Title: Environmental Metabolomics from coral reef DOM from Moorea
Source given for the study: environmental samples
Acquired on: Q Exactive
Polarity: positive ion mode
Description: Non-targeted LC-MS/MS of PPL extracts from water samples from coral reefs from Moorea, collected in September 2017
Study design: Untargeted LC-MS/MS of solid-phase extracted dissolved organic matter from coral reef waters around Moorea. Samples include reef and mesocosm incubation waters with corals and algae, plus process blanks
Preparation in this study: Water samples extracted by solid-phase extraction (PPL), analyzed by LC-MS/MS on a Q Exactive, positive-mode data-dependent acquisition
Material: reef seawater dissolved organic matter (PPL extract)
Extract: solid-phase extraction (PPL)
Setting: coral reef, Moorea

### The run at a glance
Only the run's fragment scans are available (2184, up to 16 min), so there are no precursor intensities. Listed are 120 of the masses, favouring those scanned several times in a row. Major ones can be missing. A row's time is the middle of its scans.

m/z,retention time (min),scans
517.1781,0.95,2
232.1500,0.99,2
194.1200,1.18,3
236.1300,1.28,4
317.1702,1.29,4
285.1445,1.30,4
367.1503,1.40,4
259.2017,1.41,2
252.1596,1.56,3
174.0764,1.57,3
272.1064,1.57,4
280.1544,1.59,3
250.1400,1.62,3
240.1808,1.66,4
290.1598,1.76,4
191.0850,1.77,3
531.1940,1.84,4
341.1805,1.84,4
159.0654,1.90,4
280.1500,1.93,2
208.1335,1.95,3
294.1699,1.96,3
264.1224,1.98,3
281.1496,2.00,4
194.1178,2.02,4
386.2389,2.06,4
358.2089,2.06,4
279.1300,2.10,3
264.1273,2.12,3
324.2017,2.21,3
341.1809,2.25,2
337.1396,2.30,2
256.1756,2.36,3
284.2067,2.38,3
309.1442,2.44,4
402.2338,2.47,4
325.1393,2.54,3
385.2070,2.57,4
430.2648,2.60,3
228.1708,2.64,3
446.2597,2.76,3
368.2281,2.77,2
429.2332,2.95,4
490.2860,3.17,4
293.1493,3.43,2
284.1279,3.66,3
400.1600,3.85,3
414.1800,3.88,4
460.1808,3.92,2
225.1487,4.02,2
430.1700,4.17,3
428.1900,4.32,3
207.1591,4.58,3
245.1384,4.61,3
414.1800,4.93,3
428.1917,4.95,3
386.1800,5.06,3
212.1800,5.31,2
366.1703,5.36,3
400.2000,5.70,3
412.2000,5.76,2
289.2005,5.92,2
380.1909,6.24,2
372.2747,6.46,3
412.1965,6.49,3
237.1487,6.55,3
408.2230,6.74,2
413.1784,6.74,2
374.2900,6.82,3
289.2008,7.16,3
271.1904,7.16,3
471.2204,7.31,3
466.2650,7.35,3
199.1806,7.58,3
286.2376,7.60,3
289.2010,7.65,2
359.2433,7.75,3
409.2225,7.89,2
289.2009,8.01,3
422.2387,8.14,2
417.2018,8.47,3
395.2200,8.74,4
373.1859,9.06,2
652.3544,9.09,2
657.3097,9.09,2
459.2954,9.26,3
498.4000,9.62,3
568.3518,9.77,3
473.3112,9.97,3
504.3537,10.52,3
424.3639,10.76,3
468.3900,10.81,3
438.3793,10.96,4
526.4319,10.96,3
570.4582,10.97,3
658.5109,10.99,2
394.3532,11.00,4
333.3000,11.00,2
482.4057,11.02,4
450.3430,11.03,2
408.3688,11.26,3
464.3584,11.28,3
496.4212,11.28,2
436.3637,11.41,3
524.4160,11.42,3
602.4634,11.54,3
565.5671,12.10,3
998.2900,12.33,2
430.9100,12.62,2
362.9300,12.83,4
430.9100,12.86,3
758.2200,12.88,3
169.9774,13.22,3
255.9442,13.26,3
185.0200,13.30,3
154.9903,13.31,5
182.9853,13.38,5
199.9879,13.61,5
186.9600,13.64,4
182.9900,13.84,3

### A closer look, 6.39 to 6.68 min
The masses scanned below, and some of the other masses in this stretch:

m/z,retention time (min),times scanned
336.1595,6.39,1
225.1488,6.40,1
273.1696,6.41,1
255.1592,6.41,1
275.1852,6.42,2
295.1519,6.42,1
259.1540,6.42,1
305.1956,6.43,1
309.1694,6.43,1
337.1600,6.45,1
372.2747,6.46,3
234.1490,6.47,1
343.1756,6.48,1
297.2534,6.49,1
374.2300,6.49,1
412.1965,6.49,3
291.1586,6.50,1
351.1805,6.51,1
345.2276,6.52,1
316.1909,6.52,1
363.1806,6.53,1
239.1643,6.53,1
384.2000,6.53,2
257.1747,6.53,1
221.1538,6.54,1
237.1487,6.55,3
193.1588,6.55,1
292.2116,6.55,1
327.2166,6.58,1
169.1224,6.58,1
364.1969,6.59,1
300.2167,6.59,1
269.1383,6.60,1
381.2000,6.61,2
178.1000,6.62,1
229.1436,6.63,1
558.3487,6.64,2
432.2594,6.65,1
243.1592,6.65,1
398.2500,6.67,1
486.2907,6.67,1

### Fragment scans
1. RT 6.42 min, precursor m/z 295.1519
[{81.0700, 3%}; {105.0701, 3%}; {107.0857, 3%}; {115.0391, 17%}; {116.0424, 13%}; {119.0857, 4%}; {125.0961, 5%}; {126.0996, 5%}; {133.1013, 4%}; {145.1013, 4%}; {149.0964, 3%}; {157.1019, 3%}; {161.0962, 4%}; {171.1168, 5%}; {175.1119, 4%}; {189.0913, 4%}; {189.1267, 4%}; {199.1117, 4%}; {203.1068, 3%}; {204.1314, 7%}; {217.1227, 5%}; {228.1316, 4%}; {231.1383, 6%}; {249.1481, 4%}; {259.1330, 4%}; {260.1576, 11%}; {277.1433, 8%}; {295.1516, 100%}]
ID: Ion formula C14H24NaO5+; adduct and structure open. Another ion of the same compound would help confirm this. Estimated probability 0.98.
Peaks: 295.1516 precursor; 217.1227 C14H17O2+; 203.1068 C13H15O2+; 199.1117 C14H15O+; 189.1267 C13H17O+; 189.0913 C12H13O2+; 175.1119 C12H15O+; 171.1168 C13H15+; 161.0962 C11H13O+; 157.1019 C12H13+; 149.0964 C10H13O+; 145.1013 C11H13+; 133.1013 C10H13+; 125.0961 C8H13O+ loss of C6H11NaO4; 119.0857 C9H11+; 115.0391 C5H7O3+ loss of C9H17NaO2; 107.0857 C8H11+ loss of C6H13NaO5; 105.0701 C8H9+; 81.0700 C6H9+

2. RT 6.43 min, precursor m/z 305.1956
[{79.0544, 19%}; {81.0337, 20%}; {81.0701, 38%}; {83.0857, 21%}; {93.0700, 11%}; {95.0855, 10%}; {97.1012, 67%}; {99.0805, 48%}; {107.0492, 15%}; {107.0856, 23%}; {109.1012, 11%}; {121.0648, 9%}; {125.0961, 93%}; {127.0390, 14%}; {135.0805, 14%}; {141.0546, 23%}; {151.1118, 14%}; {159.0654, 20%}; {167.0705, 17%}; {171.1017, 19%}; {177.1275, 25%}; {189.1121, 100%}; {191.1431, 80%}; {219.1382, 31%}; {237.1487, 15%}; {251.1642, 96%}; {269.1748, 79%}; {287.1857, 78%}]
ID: Ion C15H29O6+, likely [M+H]+ of C15H28O6; structure open. Estimated probability 0.99.
Peaks: 287.1857 C15H27O5+ loss of H2O; 269.1748 C15H25O4+ loss of 2 H2O; 251.1642 C15H23O3+ loss of 3 H2O; 237.1487 C14H21O3+; 219.1382 C14H19O2+; 191.1431 C13H19O+; 189.1121 C9H17O4+ loss of C6H12O2; 177.1275 C12H17O+; 171.1017 C9H15O3+ loss of C6H14O3; 167.0705 C9H11O3+; 159.0654 C7H11O4+ loss of C8H18O2; 151.1118 C10H15O+; 141.0546 C7H9O3+; 135.0805 C9H11O+; 127.0390 C6H7O3+; 125.0961 C8H13O+ loss of C7H16O5; 121.0648 C8H9O+; 109.1012 C8H13+ loss of C7H16O6; 107.0856 C8H11+; 107.0492 C7H7O+; 99.0805 C6H11O+; 97.1012 C7H13+; 95.0855 C7H11+; 93.0700 C7H9+; 83.0857 C6H11+; 81.0701 C6H9+; 81.0337 C5H5O+; 79.0544 C6H7+

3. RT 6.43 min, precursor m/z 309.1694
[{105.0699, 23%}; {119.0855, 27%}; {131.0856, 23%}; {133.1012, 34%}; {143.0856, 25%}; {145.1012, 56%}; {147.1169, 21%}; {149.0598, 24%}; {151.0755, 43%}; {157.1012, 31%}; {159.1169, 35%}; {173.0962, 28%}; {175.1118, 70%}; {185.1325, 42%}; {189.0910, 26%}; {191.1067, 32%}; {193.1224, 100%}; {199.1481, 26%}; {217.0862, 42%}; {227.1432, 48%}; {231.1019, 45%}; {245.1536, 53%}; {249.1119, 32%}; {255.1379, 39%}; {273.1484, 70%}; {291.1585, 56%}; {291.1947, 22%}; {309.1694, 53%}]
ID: Ion C17H25O5+, likely [M+H]+ of C17H24O5; structure open. Estimated probability 0.76.
Peaks: 309.1694 precursor; 291.1585 C17H23O4+ loss of H2O; 273.1484 C17H21O3+ loss of 2 H2O; 255.1379 C17H19O2+ loss of 3 H2O; 249.1119 C14H17O4+ loss of C3H8O; 245.1536 C16H21O2+ loss of CH2O2 + H2O; 231.1019 C14H15O3+; 227.1432 C16H19O+; 199.1481 C15H19+ loss of C2H6O5; 193.1224 C12H17O2+ loss of C5H8O3; 191.1067 C12H15O2+ loss of C5H10O3; 189.0910 C12H13O2+ loss of C5H12O3; 185.1325 C14H17+ loss of C3H8O5; 175.1118 C12H15O+ loss of C5H10O4; 173.0962 C12H13O+ loss of C5H12O4; 159.1169 C12H15+ loss of C5H10O5; 157.1012 C12H13+ loss of C5H12O5; 151.0755 C9H11O2+ loss of C8H14O3; 149.0598 C9H9O2+ loss of C8H16O3; 147.1169 C11H15+ loss of C6H10O5; 145.1012 C11H13+ loss of C6H12O5; 143.0856 C11H11+ loss of C6H14O5; 133.1012 C10H13+ loss of C7H12O5; 131.0856 C10H11+ loss of C7H14O5; 119.0855 C9H11+ loss of C8H14O5; 105.0699 C8H9+

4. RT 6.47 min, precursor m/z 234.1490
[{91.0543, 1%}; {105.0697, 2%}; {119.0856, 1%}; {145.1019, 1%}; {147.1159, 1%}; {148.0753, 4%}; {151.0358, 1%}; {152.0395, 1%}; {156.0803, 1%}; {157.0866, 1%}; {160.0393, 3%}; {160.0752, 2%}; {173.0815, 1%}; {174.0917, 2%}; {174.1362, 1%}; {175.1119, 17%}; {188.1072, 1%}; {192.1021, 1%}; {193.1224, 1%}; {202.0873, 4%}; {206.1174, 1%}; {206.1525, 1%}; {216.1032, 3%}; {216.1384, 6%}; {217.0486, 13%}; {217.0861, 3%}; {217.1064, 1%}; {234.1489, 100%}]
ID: Ion formula C14H20NO2+; adduct and structure open. Estimated probability 0.99.
Peaks: 234.1489 precursor; 216.1384 C14H18NO+ loss of H2O; 188.1072 C12H14NO+ loss of C2H6O; 175.1119 C12H15O+ loss of C2H5NO; 174.0917 C11H12NO+ loss of C3H8O; 160.0752 C10H10NO+ loss of C4H10O; 156.0803 C11H10N+; 148.0753 C9H10NO+ loss of C5H10O; 147.1159 C11H15+ loss of C3H5NO2; 105.0697 C8H9+ loss of C6H11NO2; 91.0543 C7H7+ loss of C7H13NO2

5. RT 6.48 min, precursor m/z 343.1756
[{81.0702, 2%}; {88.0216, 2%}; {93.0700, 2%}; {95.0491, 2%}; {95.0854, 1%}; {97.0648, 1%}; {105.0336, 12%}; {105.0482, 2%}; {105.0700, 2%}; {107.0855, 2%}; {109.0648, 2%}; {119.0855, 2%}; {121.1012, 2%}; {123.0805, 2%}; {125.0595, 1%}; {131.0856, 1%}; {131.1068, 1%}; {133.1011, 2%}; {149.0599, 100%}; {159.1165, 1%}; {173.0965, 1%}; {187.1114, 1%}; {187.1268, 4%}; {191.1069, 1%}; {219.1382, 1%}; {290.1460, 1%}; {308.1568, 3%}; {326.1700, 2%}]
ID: Ion C17H27O7+, likely [M+H]+ of C17H26O7; structure open. Estimated probability 1.00.
Peaks: 149.0599 C9H9O2+ loss of C8H18O5; 105.0336 C7H5O+
Possible structures for C17H26O7 [M+H]+ (probability): 0.50 O=C(OCCOCCOCCOCCOCCO)c1ccccc1; 0.50 other

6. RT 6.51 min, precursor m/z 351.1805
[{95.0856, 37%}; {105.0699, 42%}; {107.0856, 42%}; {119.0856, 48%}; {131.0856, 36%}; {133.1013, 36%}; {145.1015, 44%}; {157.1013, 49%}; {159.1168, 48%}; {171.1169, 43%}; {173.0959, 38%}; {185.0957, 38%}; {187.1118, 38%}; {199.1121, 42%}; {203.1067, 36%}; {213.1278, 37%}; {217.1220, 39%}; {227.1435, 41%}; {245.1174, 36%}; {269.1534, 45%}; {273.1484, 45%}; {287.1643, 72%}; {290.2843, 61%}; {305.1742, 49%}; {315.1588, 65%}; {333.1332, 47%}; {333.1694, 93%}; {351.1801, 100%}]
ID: Ion C19H27O6+, likely [M+H]+ of C19H26O6; structure open. Estimated probability 0.90.
Peaks: 351.1801 precursor; 333.1694 C19H25O5+ loss of H2O; 315.1588 C19H23O4+ loss of 2 H2O; 305.1742 C18H25O4+ loss of CH2O2; 287.1643 C18H23O3+ loss of CH2O2 + H2O; 273.1484 C17H21O3+ loss of C2H6O3; 269.1534 C18H21O2+; 245.1174 C15H17O3+ loss of C4H10O3; 227.1435 C16H19O+ loss of C3H8O5; 217.1220 C14H17O2+ loss of C5H10O4; 213.1278 C15H17O+ loss of C4H10O5; 203.1067 C13H15O2+ loss of C6H12O4; 199.1121 C14H15O+ loss of C5H12O5; 187.1118 C13H15O+ loss of C6H12O5; 185.0957 C13H13O+ loss of C6H14O5; 173.0959 C12H13O+ loss of C7H14O5; 171.1169 C13H15+ loss of C6H12O6; 159.1168 C12H15+ loss of C7H12O6; 157.1013 C12H13+ loss of C7H14O6; 145.1015 C11H13+; 133.1013 C10H13+; 131.0856 C10H11+; 119.0856 C9H11+; 107.0856 C8H11+; 105.0699 C8H9+; 95.0856 C7H11+

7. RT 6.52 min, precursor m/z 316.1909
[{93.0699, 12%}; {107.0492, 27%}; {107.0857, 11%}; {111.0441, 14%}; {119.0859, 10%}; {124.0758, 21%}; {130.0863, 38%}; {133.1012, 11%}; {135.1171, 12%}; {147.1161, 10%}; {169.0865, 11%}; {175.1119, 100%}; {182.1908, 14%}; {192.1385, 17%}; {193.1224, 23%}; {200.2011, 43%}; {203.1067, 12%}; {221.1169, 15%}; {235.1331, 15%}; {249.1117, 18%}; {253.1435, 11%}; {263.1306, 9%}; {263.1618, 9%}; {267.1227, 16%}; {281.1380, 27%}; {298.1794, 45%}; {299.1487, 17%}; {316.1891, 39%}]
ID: Ion formula probably C19H26NO3+. Estimated probability 0.88.
Peaks: 316.1891 precursor; 298.1794 C19H24NO2+ loss of H2O; 235.1331 C14H19O3+ loss of C5H7N; 221.1169 C13H17O3+ loss of C6H9N; 203.1067 C13H15O2+ loss of C6H11NO; 193.1224 C12H17O2+ loss of C7H9NO; 192.1385 C12H18NO+ loss of C7H8O2; 175.1119 C12H15O+ loss of C7H11NO2; 169.0865 C9H13O3+ loss of C10H13N; 147.1161 C11H15+ loss of C8H11NO3; 135.1171 C10H15+ loss of C9H11NO3; 133.1012 C10H13+ loss of C9H13NO3; 130.0863 C6H12NO2+ loss of C13H14O; 124.0758 C7H10NO+ loss of C12H16O2; 119.0859 C9H11+ loss of C10H15NO3; 111.0441 C6H7O2+; 107.0857 C8H11+; 107.0492 C7H7O+; 93.0699 C7H9+

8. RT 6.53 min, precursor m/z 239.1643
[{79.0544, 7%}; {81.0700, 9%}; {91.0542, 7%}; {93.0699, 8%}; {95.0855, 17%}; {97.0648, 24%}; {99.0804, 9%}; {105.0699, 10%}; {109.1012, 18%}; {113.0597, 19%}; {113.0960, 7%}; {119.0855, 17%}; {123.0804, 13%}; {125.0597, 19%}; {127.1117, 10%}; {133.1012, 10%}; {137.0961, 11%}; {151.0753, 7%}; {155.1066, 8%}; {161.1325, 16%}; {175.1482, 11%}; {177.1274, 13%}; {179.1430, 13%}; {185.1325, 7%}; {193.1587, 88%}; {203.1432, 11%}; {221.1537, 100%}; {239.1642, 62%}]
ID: Ion formula C14H23O3+; adduct and structure open. Estimated probability 1.00.
Peaks: 239.1642 precursor; 221.1537 C14H21O2+ loss of H2O; 203.1432 C14H19O+ loss of 2 H2O; 193.1587 C13H21O+ loss of CH2O2; 185.1325 C14H17+ loss of 3 H2O; 179.1430 C12H19O+ loss of C2H4O2; 177.1274 C12H17O+ loss of C2H6O2; 175.1482 C13H19+ loss of CH2O2 + H2O; 161.1325 C12H17+ loss of C2H6O3; 155.1066 C9H15O2+ loss of C5H8O; 151.0753 C9H11O2+ loss of C5H12O; 137.0961 C9H13O+ loss of C5H10O2; 133.1012 C10H13+ loss of C4H10O3; 127.1117 C8H15O+ loss of C6H8O2; 125.0597 C7H9O2+ loss of C7H14O; 123.0804 C8H11O+ loss of C6H12O2; 119.0855 C9H11+ loss of C5H12O3; 113.0960 C7H13O+ loss of C7H10O2; 113.0597 C6H9O2+ loss of C8H14O; 109.1012 C8H13+ loss of C6H10O3; 105.0699 C8H9+ loss of C6H14O3; 99.0804 C6H11O+ loss of C8H12O2; 97.0648 C6H9O+ loss of C8H14O2; 95.0855 C7H11+ loss of C7H12O3; 93.0699 C7H9+ loss of C7H14O3; 91.0542 C7H7+ loss of C7H16O3; 81.0700 C6H9+ loss of C8H14O3; 79.0544 C6H7+ loss of C8H16O3

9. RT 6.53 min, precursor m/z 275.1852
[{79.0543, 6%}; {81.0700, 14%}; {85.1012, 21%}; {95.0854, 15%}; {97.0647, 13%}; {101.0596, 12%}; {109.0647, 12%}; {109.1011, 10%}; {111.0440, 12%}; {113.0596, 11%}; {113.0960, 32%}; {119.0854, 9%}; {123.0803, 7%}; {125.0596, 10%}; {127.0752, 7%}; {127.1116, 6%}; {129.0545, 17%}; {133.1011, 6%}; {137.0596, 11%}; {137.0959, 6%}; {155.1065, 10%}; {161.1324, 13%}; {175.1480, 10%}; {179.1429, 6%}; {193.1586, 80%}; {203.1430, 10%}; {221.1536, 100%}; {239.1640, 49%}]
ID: Ion C14H27O5+, likely [M+H]+ of C14H26O5; structure open. Estimated probability 0.99.
Peaks: 239.1640 C14H23O3+ loss of 2 H2O; 221.1536 C14H21O2+ loss of 3 H2O; 203.1430 C14H19O+; 193.1586 C13H21O+; 179.1429 C12H19O+; 175.1480 C13H19+; 161.1324 C12H17+; 155.1065 C9H15O2+ loss of C5H12O3; 137.0959 C9H13O+; 137.0596 C8H9O2+; 133.1011 C10H13+; 129.0545 C6H9O3+ loss of C8H18O2; 127.1116 C8H15O+ loss of C6H12O4; 127.0752 C7H11O2+ loss of C7H16O3; 125.0596 C7H9O2+; 123.0803 C8H11O+; 119.0854 C9H11+; 113.0960 C7H13O+ loss of C7H14O4; 113.0596 C6H9O2+ loss of C8H18O3; 111.0440 C6H7O2+; 109.1011 C8H13+ loss of C6H14O5; 109.0647 C7H9O+; 101.0596 C5H9O2+ loss of C9H18O3; 97.0647 C6H9O+ loss of C8H18O4; 95.0854 C7H11+ loss of C7H16O5; 85.1012 C6H13+ loss of C8H14O5; 81.0700 C6H9+ loss of C8H18O5; 79.0543 C6H7+

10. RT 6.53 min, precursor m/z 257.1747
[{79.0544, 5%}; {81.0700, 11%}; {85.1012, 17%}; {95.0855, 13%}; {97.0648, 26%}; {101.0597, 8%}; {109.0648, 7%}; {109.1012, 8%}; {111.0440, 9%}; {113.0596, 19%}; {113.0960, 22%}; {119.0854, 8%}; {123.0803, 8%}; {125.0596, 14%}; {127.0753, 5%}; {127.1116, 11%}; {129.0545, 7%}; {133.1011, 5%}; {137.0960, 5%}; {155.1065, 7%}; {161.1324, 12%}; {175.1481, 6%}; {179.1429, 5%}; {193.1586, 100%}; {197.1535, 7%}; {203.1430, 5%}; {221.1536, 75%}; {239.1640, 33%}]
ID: Ion formula C14H25O4+; adduct and structure open. Possibly formed in the source. Estimated probability 1.00.
Peaks: 239.1640 C14H23O3+ loss of H2O; 221.1536 C14H21O2+ loss of 2 H2O; 203.1430 C14H19O+ loss of 3 H2O; 197.1535 C12H21O2+ loss of C2H4O2; 193.1586 C13H21O+ loss of CH2O2 + H2O; 179.1429 C12H19O+ loss of C2H6O3; 175.1481 C13H19+; 161.1324 C12H17+; 155.1065 C9H15O2+ loss of C5H10O2; 137.0960 C9H13O+ loss of C5H12O3; 133.1011 C10H13+; 129.0545 C6H9O3+ loss of C8H16O; 127.1116 C8H15O+ loss of C6H10O3; 127.0753 C7H11O2+ loss of C7H14O2; 125.0596 C7H9O2+ loss of C7H16O2; 123.0803 C8H11O+ loss of C6H14O3; 119.0854 C9H11+; 113.0960 C7H13O+ loss of C7H12O3; 113.0596 C6H9O2+ loss of C8H16O2; 111.0440 C6H7O2+ loss of C8H18O2; 109.1012 C8H13+ loss of C6H12O4; 109.0648 C7H9O+ loss of C7H16O3; 101.0597 C5H9O2+ loss of C9H16O2; 97.0648 C6H9O+ loss of C8H16O3; 95.0855 C7H11+ loss of C7H14O4; 85.1012 C6H13+ loss of C8H12O4; 81.0700 C6H9+ loss of C8H16O4; 79.0544 C6H7+ loss of C8H18O4

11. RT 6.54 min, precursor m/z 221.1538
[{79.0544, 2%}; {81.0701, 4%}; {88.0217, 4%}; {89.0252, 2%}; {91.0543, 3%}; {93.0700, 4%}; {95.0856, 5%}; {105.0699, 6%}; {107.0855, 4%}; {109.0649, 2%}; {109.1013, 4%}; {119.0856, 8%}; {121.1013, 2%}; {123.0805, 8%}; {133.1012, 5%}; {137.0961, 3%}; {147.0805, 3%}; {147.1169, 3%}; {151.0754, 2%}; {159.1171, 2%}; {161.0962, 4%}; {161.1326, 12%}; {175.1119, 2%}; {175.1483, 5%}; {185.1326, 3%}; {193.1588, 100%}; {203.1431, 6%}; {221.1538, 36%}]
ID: Ion formula C14H21O2+; adduct and structure open. Possibly formed in the source. Estimated probability 1.00.
Peaks: 221.1538 precursor; 203.1431 C14H19O+ loss of H2O; 193.1588 C13H21O+ loss of CO; 175.1483 C13H19+ loss of CH2O2; 161.1326 C12H17+ loss of C2H4O2; 133.1012 C10H13+ loss of C4H8O2; 123.0805 C8H11O+ loss of C6H10O; 119.0856 C9H11+ loss of C5H10O2; 105.0699 C8H9+ loss of C6H12O2; 95.0856 C7H11+ loss of C7H10O2

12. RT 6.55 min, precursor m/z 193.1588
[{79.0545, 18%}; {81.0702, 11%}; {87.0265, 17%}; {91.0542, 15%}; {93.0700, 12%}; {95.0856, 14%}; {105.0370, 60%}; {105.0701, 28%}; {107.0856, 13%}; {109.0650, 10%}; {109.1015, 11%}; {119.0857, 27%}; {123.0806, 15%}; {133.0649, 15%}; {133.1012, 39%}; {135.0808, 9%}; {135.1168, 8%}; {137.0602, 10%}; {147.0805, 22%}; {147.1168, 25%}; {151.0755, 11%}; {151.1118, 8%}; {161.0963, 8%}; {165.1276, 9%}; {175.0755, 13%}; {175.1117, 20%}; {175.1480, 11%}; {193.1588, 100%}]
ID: Ion formula C13H21O+; adduct and structure open. Estimated probability 1.00.
Peaks: 193.1588 precursor; 175.1480 C13H19+ loss of H2O; 165.1276 C11H17O+ loss of C2H4; 151.1118 C10H15O+ loss of C3H6; 147.1168 C11H15+ loss of C2H6O; 135.1168 C10H15+ loss of C3H6O; 135.0808 C9H11O+ loss of C4H10; 133.1012 C10H13+ loss of C3H8O; 123.0806 C8H11O+ loss of C5H10; 119.0857 C9H11+ loss of C4H10O; 109.1015 C8H13+ loss of C5H8O; 109.0650 C7H9O+ loss of C6H12; 107.0856 C8H11+ loss of C5H10O; 105.0701 C8H9+ loss of C5H12O; 95.0856 C7H11+ loss of C6H10O; 93.0700 C7H9+ loss of C6H12O; 91.0542 C7H7+ loss of C6H14O; 81.0702 C6H9+ loss of C7H12O; 79.0545 C6H7+ loss of C7H14O

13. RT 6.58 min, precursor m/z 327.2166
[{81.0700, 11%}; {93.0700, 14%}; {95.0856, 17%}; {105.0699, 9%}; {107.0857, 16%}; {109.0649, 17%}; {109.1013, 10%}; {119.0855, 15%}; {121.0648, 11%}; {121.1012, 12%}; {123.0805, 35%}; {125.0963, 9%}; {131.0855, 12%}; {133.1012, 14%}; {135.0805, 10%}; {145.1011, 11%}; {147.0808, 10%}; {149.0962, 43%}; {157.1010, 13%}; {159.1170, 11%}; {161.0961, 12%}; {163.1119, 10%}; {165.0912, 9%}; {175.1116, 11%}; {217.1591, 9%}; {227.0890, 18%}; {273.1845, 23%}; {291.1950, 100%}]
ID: Ion C18H31O5+, likely [M+H]+ of C18H30O5; structure open. Estimated probability 0.85.
Peaks: 291.1950 C18H27O3+ loss of 2 H2O; 273.1845 C18H25O2+ loss of 3 H2O; 217.1591 C15H21O+; 175.1116 C12H15O+; 165.0912 C10H13O2+ loss of C8H18O3; 163.1119 C11H15O+ loss of C7H16O4; 161.0961 C11H13O+; 159.1170 C12H15+; 157.1010 C12H13+; 149.0962 C10H13O+ loss of C8H18O4; 147.0808 C10H11O+; 145.1011 C11H13+; 135.0805 C9H11O+ loss of C9H20O4; 133.1012 C10H13+ loss of C8H18O5; 131.0855 C10H11+; 125.0963 C8H13O+; 123.0805 C8H11O+; 121.1012 C9H13+; 121.0648 C8H9O+; 119.0855 C9H11+; 109.1013 C8H13+; 109.0649 C7H9O+; 107.0857 C8H11+; 105.0699 C8H9+; 95.0856 C7H11+; 93.0700 C7H9+; 81.0700 C6H9+

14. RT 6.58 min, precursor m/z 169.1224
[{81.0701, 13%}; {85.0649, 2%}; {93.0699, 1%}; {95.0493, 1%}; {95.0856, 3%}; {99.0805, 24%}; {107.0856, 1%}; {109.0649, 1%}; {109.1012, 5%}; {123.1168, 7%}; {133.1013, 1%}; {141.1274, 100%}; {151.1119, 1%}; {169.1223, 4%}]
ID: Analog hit: Safranal | CC1=C(C=O)C(C)(C)CC=C1 | [M+H]+ | delta +18.0106 | +H2O. (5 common, 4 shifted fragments) That gives C10H17O2+. Likely change: water added: a hydrated form, or a less dehydrated ion of the same compound. The link is tentative.
Peaks: 169.1223 precursor; 151.1119 C10H15O+ loss of H2O; 141.1274 C9H17O+ loss of CO; 133.1013 C10H13+ loss of 2 H2O; 123.1168 C9H15+ loss of CH2O2; 109.1012 C8H13+ loss of C2H4O2; 109.0649 C7H9O+ loss of C3H8O; 107.0856 C8H11+ loss of C2H6O2; 99.0805 C6H11O+ loss of C4H6O; 95.0856 C7H11+ loss of C3H6O2; 93.0699 C7H9+ loss of C3H8O2; 85.0649 C5H9O+ loss of C5H8O; 81.0701 C6H9+ loss of C4H8O2

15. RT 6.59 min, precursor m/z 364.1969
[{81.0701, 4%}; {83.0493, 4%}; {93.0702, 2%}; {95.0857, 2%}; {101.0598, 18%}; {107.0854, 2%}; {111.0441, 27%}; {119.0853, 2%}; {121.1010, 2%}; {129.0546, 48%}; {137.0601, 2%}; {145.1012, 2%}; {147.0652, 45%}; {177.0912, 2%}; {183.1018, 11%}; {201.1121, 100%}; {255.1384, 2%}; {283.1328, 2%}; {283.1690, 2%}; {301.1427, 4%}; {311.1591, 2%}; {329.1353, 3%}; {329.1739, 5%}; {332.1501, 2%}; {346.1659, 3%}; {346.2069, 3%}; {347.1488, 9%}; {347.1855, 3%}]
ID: Ion C16H30NO8+, likely [M+NH4]+ of C16H26O8; structure open. Estimated probability 0.99. Likely class: Carboxylic acids and derivatives.
Peaks: 201.1121 C10H17O4+ loss of C6H13NO4; 183.1018 C10H15O3+ loss of C6H15NO5; 147.0652 C6H11O4+; 129.0546 C6H9O3+; 111.0441 C6H7O2+; 101.0598 C5H9O2+; 83.0493 C5H7O+
Possible structures for C16H26O8 [M+NH4]+ (probability): 0.37 6-[4-(5-carboxypentanoyloxy)butoxy]-6-oxohexanoic acid, O=C(O)CCCCC(=O)OCCCCOC(=O)CCCCC(=O)O; 0.10 6-[3-(5-carboxypentanoyloxy)butoxy]-6-oxohexanoic acid, CC(CCOC(=O)CCCCC(=O)O)OC(=O)CCCCC(=O)O; 0.53 other

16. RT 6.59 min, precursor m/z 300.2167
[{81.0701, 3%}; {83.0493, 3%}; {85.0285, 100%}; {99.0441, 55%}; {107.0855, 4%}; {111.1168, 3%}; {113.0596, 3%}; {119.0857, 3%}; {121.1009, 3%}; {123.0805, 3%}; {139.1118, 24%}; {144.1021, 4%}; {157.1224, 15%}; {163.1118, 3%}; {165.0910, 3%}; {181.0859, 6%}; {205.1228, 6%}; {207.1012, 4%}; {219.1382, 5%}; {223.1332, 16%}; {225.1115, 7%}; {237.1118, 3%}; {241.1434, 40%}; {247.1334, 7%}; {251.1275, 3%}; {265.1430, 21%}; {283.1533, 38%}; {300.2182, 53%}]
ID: [M+H]+ of CAR 9:1, C16H29NO4 (rule-based lipid annotation).
Peaks: 300.2182 precursor; 241.1434 C13H21O4+ loss of C3H9N; 223.1332 C13H19O3+; 219.1382 C14H19O2+; 205.1228 C13H17O2+; 157.1224 C9H17O2+ loss of C7H13NO2; 144.1021 C7H14NO2+ loss of C9H16O2; 139.1118 C9H15O+ loss of C7H15NO3; 107.0855 C8H11+ loss of C8H19NO4; 99.0441 C5H7O2+; 85.0285 C4H5O2+

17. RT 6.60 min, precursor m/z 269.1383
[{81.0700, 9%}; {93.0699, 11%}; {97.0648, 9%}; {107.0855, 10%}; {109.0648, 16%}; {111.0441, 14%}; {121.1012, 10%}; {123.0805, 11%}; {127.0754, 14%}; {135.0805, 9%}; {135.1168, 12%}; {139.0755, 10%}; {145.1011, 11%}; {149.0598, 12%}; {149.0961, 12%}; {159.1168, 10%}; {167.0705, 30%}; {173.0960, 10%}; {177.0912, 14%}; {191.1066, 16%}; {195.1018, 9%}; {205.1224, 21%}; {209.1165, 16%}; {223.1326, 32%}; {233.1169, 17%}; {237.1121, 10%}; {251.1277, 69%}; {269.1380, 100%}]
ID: Ion formula C14H21O5+; adduct and structure open. Estimated probability 1.00.
Peaks: 269.1380 precursor; 251.1277 C14H19O4+ loss of H2O; 237.1121 C13H17O4+ loss of CH4O; 233.1169 C14H17O3+ loss of 2 H2O; 223.1326 C13H19O3+ loss of CH2O2; 209.1165 C12H17O3+ loss of C2H4O2; 205.1224 C13H17O2+ loss of CH2O2 + H2O; 195.1018 C11H15O3+ loss of C3H6O2; 191.1066 C12H15O2+ loss of C2H6O3; 177.0912 C11H13O2+ loss of C3H8O3; 173.0960 C12H13O+; 167.0705 C9H11O3+ loss of C5H10O2; 159.1168 C12H15+ loss of C2H6O5; 149.0961 C10H13O+ loss of C4H8O4; 149.0598 C9H9O2+ loss of C5H12O3; 145.1011 C11H13+ loss of C3H8O5; 139.0755 C8H11O2+ loss of C6H10O3; 135.1168 C10H15+ loss of C4H6O5; 135.0805 C9H11O+ loss of C5H10O4; 127.0754 C7H11O2+ loss of C7H10O3; 123.0805 C8H11O+ loss of C6H10O4; 121.1012 C9H13+ loss of C5H8O5; 111.0441 C6H7O2+ loss of C8H14O3; 109.0648 C7H9O+ loss of C7H12O4; 107.0855 C8H11+ loss of C6H10O5; 97.0648 C6H9O+ loss of C8H12O4; 93.0699 C7H9+ loss of C7H12O5; 81.0700 C6H9+ loss of C8H12O5

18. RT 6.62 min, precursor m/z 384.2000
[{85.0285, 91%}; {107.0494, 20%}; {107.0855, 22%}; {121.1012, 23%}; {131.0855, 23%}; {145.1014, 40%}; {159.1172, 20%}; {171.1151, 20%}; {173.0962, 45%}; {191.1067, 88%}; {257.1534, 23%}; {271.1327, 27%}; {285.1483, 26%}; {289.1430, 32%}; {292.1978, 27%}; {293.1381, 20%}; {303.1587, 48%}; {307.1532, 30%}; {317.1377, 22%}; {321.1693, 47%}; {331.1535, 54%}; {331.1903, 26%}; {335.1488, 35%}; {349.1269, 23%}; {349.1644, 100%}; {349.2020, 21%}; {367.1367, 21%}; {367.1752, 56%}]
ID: Low-mass fragments fit 159.1172 C12H15+, 145.1014 C11H13+, 131.0855 C10H11+, 121.1012 C9H13+, 107.0855 C8H11+, 107.0494 C7H7O+, 85.0285 C4H5O2+. No confident formula. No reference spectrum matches.

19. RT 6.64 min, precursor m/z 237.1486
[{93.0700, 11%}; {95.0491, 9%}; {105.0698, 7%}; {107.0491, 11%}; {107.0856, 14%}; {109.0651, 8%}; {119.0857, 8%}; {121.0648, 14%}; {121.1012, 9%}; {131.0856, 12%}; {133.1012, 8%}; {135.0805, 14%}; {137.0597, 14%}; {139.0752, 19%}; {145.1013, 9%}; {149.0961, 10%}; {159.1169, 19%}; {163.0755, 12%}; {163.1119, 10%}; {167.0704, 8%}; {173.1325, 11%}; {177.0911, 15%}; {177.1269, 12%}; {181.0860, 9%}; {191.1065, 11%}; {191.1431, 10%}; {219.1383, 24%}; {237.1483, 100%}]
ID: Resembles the [M+H-H2O]+ spectrum of Walleminone (C=C1CC(O)C(O)C(C)C(=O)CC2C1CC2(C)C, m/z 235.1693); the precursor differs by +O -CH2. 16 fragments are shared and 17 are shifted. Ion formula C14H21O3+. The link is tentative.
Peaks: 237.1483 precursor; 219.1383 C14H19O2+ loss of H2O; 191.1431 C13H19O+ loss of CH2O2; 177.1269 C12H17O+ loss of C2H4O2; 177.0911 C11H13O2+ loss of C3H8O; 173.1325 C13H17+ loss of CH2O2 + H2O; 167.0704 C9H11O3+ loss of C5H10; 163.1119 C11H15O+ loss of C3H6O2; 163.0755 C10H11O2+ loss of C4H10O; 159.1169 C12H15+ loss of C2H6O3; 149.0961 C10H13O+ loss of C4H8O2; 145.1013 C11H13+ loss of C3H8O3; 139.0752 C8H11O2+ loss of C6H10O; 137.0597 C8H9O2+ loss of C6H12O; 135.0805 C9H11O+ loss of C5H10O2; 133.1012 C10H13+ loss of C4H8O3; 131.0856 C10H11+ loss of C4H10O3; 121.1012 C9H13+ loss of C5H8O3; 121.0648 C8H9O+ loss of C6H12O2; 119.0857 C9H11+ loss of C5H10O3; 109.0651 C7H9O+ loss of C7H12O2; 107.0856 C8H11+ loss of C6H10O3; 107.0491 C7H7O+ loss of C7H14O2; 105.0698 C8H9+ loss of C6H12O3; 95.0491 C6H7O+ loss of C8H14O2; 93.0700 C7H9+ loss of C7H12O3

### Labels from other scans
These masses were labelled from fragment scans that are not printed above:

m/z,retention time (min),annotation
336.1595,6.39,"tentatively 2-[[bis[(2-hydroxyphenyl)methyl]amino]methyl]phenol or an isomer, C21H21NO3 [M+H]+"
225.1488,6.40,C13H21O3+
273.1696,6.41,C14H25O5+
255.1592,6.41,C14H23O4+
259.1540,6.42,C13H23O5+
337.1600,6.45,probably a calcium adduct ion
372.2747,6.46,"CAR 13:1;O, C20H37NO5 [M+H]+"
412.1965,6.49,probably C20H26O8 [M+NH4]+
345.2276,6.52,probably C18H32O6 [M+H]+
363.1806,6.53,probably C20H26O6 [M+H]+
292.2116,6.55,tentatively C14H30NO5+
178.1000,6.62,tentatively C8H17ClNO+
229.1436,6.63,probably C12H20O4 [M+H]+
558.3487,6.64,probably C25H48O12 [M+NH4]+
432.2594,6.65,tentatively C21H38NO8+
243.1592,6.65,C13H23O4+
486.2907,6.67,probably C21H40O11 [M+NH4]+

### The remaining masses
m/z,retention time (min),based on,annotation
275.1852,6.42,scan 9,probably C14H26O5 [M+H]+
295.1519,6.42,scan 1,probably C14H24NaO5+
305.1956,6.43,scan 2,probably C15H28O6 [M+H]+
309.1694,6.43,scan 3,probably C17H24O5 [M+H]+
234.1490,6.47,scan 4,C14H20NO2+
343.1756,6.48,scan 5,probably C17H26O7 [M+H]+
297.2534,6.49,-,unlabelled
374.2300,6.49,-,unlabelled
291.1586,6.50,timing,probably [M+H-H2O]+ of the molecule that gives 309.1694 (C17H24O5)
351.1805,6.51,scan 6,probably C19H26O6 [M+H]+
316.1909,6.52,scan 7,tentatively C19H26NO3+
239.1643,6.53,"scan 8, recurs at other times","C14H23O3+ (perhaps background, or a peak's tail)"
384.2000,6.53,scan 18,unlabelled
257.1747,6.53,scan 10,C14H25O4+
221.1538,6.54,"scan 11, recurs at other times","C14H21O2+ (perhaps background, or a peak's tail)"
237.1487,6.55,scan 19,C14H21O3+
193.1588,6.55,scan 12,C13H21O+
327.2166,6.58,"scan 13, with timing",probably [M+H-H2O]+ of the molecule that gives 345.2276 (C18H32O6)
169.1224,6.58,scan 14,C10H17O2+
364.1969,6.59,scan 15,probably C16H26O8 [M+NH4]+
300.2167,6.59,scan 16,"CAR 9:1, C16H29NO4 [M+H]+"
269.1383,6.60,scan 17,C14H21O5+
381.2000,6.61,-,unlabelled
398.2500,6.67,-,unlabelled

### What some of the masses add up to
- At 6.43 min, 2 masses probably come from one molecule, C17H24O5: 309.1694 [M+H]+ and 291.1586 [M+H-H2O]+.
- At 6.52 min, 2 masses probably come from one molecule, C18H32O6: 345.2276 [M+H]+ and 327.2166 [M+H-H2O]+.